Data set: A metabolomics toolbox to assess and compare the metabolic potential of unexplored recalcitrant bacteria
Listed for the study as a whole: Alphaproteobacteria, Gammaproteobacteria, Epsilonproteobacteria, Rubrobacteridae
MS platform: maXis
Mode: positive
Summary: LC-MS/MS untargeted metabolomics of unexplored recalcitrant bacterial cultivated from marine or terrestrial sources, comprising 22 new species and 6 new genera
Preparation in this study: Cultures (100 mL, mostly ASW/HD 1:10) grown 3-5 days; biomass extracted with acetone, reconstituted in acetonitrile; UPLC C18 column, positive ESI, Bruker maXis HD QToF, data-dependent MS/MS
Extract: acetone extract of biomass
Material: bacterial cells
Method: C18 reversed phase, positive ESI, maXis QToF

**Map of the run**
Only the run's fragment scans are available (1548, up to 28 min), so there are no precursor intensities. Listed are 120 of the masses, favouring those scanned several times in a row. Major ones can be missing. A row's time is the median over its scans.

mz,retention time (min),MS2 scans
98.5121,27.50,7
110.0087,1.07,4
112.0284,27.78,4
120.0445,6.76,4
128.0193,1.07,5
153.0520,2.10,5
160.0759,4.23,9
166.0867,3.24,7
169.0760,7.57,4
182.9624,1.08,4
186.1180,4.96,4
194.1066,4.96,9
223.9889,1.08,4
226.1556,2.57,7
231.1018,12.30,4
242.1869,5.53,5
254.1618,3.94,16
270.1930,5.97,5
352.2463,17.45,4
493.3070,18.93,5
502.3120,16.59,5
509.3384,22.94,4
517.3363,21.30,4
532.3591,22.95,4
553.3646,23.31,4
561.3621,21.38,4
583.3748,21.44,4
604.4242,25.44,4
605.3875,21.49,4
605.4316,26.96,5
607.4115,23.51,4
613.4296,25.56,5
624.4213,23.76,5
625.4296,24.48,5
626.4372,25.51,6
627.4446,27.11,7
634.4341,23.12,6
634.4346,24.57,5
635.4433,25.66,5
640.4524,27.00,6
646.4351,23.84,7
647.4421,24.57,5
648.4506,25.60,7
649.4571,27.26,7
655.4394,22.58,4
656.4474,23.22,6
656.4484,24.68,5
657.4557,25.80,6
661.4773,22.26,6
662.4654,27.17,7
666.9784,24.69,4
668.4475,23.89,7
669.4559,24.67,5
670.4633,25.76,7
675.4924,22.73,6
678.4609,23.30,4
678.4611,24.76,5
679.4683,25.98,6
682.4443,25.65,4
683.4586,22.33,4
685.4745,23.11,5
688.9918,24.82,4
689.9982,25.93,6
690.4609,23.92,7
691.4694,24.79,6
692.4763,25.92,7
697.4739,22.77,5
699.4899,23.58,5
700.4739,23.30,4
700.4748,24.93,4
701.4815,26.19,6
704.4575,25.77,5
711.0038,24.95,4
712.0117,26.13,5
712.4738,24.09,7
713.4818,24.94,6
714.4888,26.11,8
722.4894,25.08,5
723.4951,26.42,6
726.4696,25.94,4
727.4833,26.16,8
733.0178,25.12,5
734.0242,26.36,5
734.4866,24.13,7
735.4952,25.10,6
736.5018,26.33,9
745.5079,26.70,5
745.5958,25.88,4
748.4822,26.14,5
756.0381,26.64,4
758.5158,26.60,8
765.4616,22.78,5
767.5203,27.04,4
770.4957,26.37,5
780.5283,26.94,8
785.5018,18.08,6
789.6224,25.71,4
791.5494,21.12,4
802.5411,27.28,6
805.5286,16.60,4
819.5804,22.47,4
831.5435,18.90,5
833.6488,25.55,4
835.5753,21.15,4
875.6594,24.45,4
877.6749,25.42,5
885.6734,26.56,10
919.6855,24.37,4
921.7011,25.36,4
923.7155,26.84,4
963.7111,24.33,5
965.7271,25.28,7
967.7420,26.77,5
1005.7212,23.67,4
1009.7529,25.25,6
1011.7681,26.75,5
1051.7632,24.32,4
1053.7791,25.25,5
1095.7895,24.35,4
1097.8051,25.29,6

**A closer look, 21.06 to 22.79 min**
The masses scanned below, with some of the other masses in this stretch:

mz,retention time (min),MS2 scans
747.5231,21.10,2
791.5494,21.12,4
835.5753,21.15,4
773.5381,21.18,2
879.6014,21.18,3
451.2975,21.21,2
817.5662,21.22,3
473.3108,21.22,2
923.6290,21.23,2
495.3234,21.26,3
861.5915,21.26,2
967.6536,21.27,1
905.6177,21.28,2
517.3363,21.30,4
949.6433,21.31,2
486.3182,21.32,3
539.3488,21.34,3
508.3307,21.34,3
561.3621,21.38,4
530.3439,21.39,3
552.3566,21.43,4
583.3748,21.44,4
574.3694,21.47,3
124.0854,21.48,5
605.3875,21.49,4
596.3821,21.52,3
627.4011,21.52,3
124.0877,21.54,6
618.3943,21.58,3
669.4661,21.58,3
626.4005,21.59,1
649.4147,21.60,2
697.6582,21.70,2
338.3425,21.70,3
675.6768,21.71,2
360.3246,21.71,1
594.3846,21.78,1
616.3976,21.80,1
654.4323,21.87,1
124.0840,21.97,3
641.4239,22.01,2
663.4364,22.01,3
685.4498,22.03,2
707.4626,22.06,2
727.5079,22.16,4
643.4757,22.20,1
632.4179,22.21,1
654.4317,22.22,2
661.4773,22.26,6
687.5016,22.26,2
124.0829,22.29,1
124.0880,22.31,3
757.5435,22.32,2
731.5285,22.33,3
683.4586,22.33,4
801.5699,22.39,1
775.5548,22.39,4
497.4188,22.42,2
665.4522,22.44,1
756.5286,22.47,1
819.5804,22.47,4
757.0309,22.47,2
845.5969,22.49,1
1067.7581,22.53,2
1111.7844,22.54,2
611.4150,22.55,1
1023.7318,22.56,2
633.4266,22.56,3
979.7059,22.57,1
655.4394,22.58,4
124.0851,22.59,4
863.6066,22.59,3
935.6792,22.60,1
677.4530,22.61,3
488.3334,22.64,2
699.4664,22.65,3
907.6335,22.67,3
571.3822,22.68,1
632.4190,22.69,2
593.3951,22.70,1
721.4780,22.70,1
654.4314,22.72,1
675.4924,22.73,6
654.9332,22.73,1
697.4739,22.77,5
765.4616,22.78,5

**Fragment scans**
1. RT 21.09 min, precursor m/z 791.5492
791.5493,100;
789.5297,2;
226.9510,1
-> The ion is C40H80NaO13+. This ion alone may not settle the call.

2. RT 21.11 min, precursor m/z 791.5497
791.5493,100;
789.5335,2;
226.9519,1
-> The ion is C40H80NaO13+. This ion alone may not settle the call.

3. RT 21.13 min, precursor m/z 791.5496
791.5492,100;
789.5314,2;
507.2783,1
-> The ion is C40H80NaO13+. This ion alone may not settle the call.

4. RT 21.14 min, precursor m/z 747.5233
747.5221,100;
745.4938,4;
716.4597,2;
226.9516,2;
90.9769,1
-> Ion formula probably C38H76NaO12+. This ion alone may not settle the call.

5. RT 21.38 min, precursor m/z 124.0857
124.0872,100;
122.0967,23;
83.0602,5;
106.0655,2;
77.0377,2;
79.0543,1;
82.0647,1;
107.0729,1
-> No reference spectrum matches. No formula scored well. By mass alone: 83.0602 C4H7N2+, 82.0647 C5H8N+, 79.0543 C6H7+, 77.0377 C6H5+.

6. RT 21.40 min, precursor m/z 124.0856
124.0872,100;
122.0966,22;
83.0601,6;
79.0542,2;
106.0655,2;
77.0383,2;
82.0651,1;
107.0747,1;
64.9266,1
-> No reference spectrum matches. No formula scored well. By mass alone: 83.0601 C4H7N2+, 82.0651 C5H8N+, 79.0542 C6H7+, 77.0383 C6H5+.

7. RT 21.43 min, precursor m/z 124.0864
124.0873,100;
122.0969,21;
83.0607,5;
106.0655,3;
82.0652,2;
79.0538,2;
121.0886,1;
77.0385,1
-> Ion formula probably C6H10N3+. This scan alone may not settle the call.

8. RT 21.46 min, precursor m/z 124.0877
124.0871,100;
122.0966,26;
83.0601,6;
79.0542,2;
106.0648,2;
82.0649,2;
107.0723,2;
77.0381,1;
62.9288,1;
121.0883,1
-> Fragments: 83.0601 C4H7N2+, 82.0649 C5H8N+. Ion formula probably C6H10N3+.

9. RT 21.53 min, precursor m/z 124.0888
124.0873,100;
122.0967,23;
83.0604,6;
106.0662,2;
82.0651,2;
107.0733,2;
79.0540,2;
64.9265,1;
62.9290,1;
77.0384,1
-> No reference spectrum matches. No formula scored well. By mass alone: 83.0604 C4H7N2+, 82.0651 C5H8N+, 79.0540 C6H7+.

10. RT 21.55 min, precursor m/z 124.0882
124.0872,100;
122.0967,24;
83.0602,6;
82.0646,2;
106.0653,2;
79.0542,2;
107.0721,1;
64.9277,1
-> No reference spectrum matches. No formula scored well. By mass alone: 83.0602 C4H7N2+, 82.0646 C5H8N+, 79.0542 C6H7+.

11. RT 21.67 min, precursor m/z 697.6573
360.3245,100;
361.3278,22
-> A weak lead: FA 22:1 amide, C22H43NO, [2M+Na]+. This ion alone may not settle the call. Confidence 0.54.

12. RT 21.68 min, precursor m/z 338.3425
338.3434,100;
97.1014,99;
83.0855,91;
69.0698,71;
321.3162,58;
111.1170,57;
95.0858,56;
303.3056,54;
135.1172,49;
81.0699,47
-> Comes out with scan 11, and the two masses fit one molecule, C22H43NO, as [2M+Na]+ there and [M+H]+ here. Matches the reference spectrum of FA 22:1 amide: C22H43NO, ion [M+H]+.

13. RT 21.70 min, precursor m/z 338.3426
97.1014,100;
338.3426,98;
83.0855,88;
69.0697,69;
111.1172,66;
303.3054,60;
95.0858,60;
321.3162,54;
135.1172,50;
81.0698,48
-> Comes out with scan 11, and the two masses fit one molecule, C22H43NO, as [2M+Na]+ there and [M+H]+ here. Fragments: 303.3054 C22H39+, 111.1172 C8H15+, 97.1014 C7H13+, 95.0858 C7H11+, 83.0855 C6H11+, 69.0697 C5H9+. Lipid FA 22:1 amide (C22H43NO, [M+H]+), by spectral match. Double-bond position and branching are not determined.

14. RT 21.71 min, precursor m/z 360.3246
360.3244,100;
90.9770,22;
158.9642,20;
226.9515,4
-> Appears at about the same time as scan 12, and together they fit one molecule, C22H43NO, as [M+H]+ there and [M+Na]+ here. That would make the ion C22H43NNaO+.

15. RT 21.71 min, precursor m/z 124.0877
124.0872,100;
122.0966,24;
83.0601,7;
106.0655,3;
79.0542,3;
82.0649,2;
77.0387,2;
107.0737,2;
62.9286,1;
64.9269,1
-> Assigned product ions: 83.0601 C4H7N2+, 82.0649 C5H8N+. Ion formula probably C6H10N3+.

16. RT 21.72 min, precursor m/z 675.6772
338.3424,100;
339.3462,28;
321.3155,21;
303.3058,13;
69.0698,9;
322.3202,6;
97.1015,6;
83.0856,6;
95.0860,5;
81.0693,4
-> Appears at about the same time as scan 12, and together they fit one molecule, C22H43NO, as [M+H]+ there and [2M+H]+ here. That would make the ion C44H87N2O2+.

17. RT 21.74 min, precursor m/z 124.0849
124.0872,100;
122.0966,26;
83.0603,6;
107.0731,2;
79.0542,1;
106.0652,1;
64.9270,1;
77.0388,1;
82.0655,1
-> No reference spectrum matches. No formula scored well. By mass alone: 83.0603 C4H7N2+, 79.0542 C6H7+.

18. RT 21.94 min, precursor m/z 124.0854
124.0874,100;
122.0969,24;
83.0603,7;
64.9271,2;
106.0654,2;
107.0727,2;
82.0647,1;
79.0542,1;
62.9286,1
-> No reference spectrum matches. No formula scored well. By mass alone: 83.0603 C4H7N2+, 82.0647 C5H8N+, 79.0542 C6H7+.

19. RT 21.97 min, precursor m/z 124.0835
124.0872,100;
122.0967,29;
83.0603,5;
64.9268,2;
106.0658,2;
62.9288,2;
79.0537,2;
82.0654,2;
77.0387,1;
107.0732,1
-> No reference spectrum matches. No formula scored well.

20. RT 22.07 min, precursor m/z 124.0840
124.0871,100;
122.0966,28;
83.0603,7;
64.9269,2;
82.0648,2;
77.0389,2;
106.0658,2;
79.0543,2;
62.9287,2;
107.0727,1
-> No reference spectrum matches. No formula scored well.

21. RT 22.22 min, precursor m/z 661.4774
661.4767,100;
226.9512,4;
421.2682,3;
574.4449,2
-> Ion formula probably C36H66N2NaO7+. Confidence 0.68.
Structure candidates for C36H66N2O7 [M+Na]+, most likely first: CC(C)CCCCCCCC=CCCC(=O)OC(CCCCCCCCCCC(C)C)CC(=O)NCC(=O)NC(CO)C(=O)O (0.35) | something else (0.65)

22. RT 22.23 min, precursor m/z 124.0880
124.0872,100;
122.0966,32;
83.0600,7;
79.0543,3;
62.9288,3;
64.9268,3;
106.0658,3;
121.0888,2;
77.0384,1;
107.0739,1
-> Ion formula probably C6H10N3+.

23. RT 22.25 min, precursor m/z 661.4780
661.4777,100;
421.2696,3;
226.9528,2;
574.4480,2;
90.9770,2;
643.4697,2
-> Assigned ions: 643.4697 C36H64N2NaO6+, 574.4480 C35H60NO5+. [M+Na]+ of C36H66N2O7; a weak lead is CC(C)CCCCCCCC=CCCC(=O)OC(CCCCCCCCCCC(C)C)CC(=O)NCC(=O)NC(CO)C(=O)O or something close to it. Confidence 0.66.

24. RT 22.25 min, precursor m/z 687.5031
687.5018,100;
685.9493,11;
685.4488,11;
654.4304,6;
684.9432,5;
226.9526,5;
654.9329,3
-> Likely inorganic or metal-containing ion. Confidence 0.80.

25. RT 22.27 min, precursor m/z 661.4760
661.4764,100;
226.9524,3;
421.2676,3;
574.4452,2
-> Ion formula probably C36H66N2NaO7+. Confidence 0.68. Class: Carboxylic acids and derivatives.
Structure candidates for C36H66N2O7 [M+Na]+, most likely first: CC(C)CCCCCCCC=CCCC(=O)OC(CCCCCCCCCCC(C)C)CC(=O)NCC(=O)NC(CO)C(=O)O (0.35) | something else (0.65)

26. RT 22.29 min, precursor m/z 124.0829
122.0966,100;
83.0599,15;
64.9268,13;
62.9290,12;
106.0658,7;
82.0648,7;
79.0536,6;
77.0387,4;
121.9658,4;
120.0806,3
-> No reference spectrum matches. No formula scored well.

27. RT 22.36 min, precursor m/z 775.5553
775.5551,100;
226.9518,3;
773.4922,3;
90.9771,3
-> Ion formula probably C40H80NaO12+. This ion alone may not settle the call.

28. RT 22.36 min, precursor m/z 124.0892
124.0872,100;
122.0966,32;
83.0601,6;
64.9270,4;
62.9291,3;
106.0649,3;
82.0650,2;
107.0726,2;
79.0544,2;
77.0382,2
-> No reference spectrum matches. No formula scored well. By mass alone: 79.0544 C6H7+.

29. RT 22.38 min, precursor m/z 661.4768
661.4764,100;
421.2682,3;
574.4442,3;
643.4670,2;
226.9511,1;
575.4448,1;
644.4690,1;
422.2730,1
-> [M+Na]+ of C36H66N2O7; a weak lead is CC(C)CCCCCCCC=CCCC(=O)OC(CCCCCCCCCCC(C)C)CC(=O)NCC(=O)NC(CO)C(=O)O or something close to it. This scan alone may not settle the call. Confidence 0.60.

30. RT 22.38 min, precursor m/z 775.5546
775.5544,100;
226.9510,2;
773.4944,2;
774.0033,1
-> Ion formula probably C40H80NaO12+. This ion alone may not settle the call.

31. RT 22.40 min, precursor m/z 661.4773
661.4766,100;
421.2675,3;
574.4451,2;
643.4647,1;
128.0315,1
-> [M+Na]+ of C36H66N2O7; a weak lead is CCCCC=CCCCCCCCC(=O)OC(CCCCCCCC)CCCCCCCC(=O)NCC(=O)NC(CO)C(=O)O or something close to it. This ion alone may not settle the call. Confidence 0.52.

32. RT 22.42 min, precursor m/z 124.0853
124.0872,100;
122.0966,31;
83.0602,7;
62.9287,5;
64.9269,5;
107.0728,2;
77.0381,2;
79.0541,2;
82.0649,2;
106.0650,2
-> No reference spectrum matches. No formula scored well. By mass alone: 83.0602 C4H7N2+, 82.0649 C5H8N+, 79.0541 C6H7+, 77.0381 C6H5+.

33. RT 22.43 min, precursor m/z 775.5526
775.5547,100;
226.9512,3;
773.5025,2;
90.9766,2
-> Ion formula probably C40H80NaO12+. This ion alone may not settle the call.

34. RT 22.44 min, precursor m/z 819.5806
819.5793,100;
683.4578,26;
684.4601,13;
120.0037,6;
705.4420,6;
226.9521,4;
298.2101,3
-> C42H84NaO13+; most likely C42H84O13 as [M+Na]+. No structure assigned. This ion alone may not settle the call. Confidence 0.78.

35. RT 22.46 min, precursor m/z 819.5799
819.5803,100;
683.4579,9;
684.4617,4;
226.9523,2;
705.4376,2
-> C42H84NaO13+; most likely C42H84O13 as [M+Na]+. No structure assigned. This ion alone may not settle the call. Confidence 0.72.

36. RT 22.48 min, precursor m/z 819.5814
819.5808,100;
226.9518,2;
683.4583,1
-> Ion formula probably C42H84NaO13+. This ion alone may not settle the call.

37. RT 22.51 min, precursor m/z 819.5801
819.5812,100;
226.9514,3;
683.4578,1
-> Ion formula probably C42H84NaO13+. This ion alone may not settle the call.

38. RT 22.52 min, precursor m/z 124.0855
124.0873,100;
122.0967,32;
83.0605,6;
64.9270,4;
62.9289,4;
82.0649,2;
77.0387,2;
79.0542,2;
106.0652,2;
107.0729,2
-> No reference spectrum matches. No formula scored well. By mass alone: 83.0605 C4H7N2+, 82.0649 C5H8N+, 79.0542 C6H7+, 77.0387 C6H5+.

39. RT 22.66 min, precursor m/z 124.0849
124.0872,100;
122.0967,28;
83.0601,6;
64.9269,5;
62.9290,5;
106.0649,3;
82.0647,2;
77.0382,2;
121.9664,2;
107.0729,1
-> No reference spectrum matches. No formula scored well. By mass alone: 83.0601 C4H7N2+, 82.0647 C5H8N+, 77.0382 C6H5+.

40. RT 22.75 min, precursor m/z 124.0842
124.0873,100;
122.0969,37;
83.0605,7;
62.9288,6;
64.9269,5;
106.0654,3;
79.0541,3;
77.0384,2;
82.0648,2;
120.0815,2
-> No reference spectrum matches. No formula scored well.

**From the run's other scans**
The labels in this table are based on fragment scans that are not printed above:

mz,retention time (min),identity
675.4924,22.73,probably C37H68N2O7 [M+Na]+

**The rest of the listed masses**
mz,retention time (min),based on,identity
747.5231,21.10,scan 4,tentatively C38H76NaO12+
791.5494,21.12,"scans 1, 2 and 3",probably C40H80NaO13+
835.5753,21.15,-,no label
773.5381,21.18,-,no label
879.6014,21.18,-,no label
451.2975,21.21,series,"probably a PEG-type polymer or detergent, one of a series with steps of C2H4O"
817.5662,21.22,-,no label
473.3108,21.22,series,"probably a PEG-type polymer or detergent, one of a series with steps of C2H4O"
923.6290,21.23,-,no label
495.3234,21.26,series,"probably a PEG-type polymer or detergent, one of a series with steps of C2H4O"
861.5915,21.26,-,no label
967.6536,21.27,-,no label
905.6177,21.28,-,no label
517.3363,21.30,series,"probably a PEG-type polymer or detergent, one of a series with steps of C2H4O"
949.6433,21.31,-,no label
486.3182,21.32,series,"probably a PEG-type polymer or detergent, one of a series with steps of C2H4O"
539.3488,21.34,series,"probably a PEG-type polymer or detergent, one of a series with steps of C2H4O"
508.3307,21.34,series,"probably a PEG-type polymer or detergent, one of a series with steps of C2H4O"
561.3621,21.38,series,"probably a PEG-type polymer or detergent, one of a series with steps of C2H4O"
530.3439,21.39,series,"probably a PEG-type polymer or detergent, one of a series with steps of C2H4O"
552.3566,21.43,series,"probably a PEG-type polymer or detergent, one of a series with steps of C2H4O"
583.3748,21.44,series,"probably a PEG-type polymer or detergent, one of a series with steps of C2H4O"
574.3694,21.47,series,"probably a PEG-type polymer or detergent, one of a series with steps of C2H4O"
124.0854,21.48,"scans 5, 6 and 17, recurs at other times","no label (perhaps background, or a peak's tail)"
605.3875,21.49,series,"probably a PEG-type polymer or detergent, one of a series with steps of C2H4O"
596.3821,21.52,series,"probably a PEG-type polymer or detergent, one of a series with steps of C2H4O"
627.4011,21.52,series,"probably a PEG-type polymer or detergent, one of a series with steps of C2H4O"
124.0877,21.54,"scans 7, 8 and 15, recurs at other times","tentatively C6H10N3+ (perhaps background, or a peak's tail)"
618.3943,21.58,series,"probably a PEG-type polymer or detergent, one of a series with steps of C2H4O"
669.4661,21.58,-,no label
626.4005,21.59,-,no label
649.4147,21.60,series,"probably a PEG-type polymer or detergent, one of a series with steps of C2H4O"
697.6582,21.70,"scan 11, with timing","probably [2M+Na]+ of the molecule that gives 338.3425 (putatively FA 22:1 amide), usually a lab contaminant"
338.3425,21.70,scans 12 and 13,"putatively FA 22:1 amide, C22H43NO [M+H]+, usually a lab contaminant"
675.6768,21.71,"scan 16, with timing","probably [2M+H]+ of the molecule that gives 338.3425 (putatively FA 22:1 amide), usually a lab contaminant"
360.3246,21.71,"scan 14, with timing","probably [M+Na]+ of the molecule that gives 338.3425 (putatively FA 22:1 amide), usually a lab contaminant"
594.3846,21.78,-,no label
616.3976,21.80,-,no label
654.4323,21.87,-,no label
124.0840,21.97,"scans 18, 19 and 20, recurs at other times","no label (perhaps background, or a peak's tail)"
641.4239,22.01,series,"probably a PEG-type polymer or detergent, one of a series with steps of C2H4O"
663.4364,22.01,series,"probably a PEG-type polymer or detergent, one of a series with steps of C2H4O"
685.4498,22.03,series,"probably a PEG-type polymer or detergent, one of a series with steps of C2H4O"
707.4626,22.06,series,"probably a PEG-type polymer or detergent, one of a series with steps of C2H4O"
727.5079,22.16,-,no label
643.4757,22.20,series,"probably a PEG-type polymer or detergent, one of a series with steps of C2H4O"
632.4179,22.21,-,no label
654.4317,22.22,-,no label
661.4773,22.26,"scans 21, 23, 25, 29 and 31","tentatively CC(C)CCCCCCCC=CCCC(=O)OC(CCCCCCCCCCC(C)C)CC(=O)NCC(=O)NC(CO)C(=O)O or an isomer, C36H66N2O7 [M+Na]+"
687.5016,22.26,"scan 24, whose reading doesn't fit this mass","probably a PEG-type polymer or detergent, one of a series with steps of C2H4O"
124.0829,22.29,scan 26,no label
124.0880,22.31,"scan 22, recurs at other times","tentatively C6H10N3+ (perhaps background, or a peak's tail)"
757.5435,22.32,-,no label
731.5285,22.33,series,"probably a PEG-type polymer or detergent, one of a series with steps of C2H4O"
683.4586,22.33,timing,probably [M+2Na-H]+ of the molecule that gives 661.4773 (C36H66N2O7)
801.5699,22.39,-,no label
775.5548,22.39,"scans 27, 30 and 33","tentatively C40H80NaO12+, in a PEG-type series, so probably a contaminant"
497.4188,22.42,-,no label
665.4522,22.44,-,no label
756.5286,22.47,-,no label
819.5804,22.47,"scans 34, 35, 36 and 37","probably C42H84O13 [M+Na]+, in a PEG-type series, so probably a contaminant"
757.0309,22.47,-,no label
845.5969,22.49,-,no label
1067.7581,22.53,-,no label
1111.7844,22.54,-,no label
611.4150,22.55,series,"probably a PEG-type polymer or detergent, one of a series with steps of C2H4O"
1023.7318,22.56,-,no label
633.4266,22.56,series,"probably a PEG-type polymer or detergent, one of a series with steps of C2H4O"
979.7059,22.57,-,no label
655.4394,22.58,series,"probably a PEG-type polymer or detergent, one of a series with steps of C2H4O"
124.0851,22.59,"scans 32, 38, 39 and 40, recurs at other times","no label (perhaps background, or a peak's tail)"
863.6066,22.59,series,"probably a PEG-type polymer or detergent, one of a series with steps of C2H4O"
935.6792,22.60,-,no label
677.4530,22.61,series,"probably a PEG-type polymer or detergent, one of a series with steps of C2H4O"
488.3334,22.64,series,"probably a PEG-type polymer or detergent, one of a series with steps of C2H4O"
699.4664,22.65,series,"probably a PEG-type polymer or detergent, one of a series with steps of C2H4O"
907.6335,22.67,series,"probably a PEG-type polymer or detergent, one of a series with steps of C2H4O"
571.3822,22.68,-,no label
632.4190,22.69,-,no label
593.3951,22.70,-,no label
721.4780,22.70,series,"probably a PEG-type polymer or detergent, one of a series with steps of C2H4O"
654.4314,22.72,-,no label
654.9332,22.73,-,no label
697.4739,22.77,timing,probably [M+2Na-H]+ of the molecule that gives 675.4924 (C37H68N2O7)
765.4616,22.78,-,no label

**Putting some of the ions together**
- At 21.70 min, 4 masses probably come from one molecule, putatively FA 22:1 amide (C22H43NO), usually a lab contaminant: 338.3425 [M+H]+, 360.3246 [M+Na]+, 675.6768 [2M+H]+ and 697.6582 [2M+Na]+.
- At 22.26 min, 2 masses probably come from one molecule, tentatively CC(C)CCCCCCCC=CCCC(=O)OC(CCCCCCCCCCC(C)C)CC(=O)NCC(=O)NC(CO)C(=O)O or an isomer (C36H66N2O7): 661.4773 [M+Na]+ and 683.4586 [M+2Na-H]+.
- At 22.73 min, 2 masses probably come from one molecule, C37H68N2O7: 675.4924 [M+Na]+ and 697.4739 [M+2Na-H]+.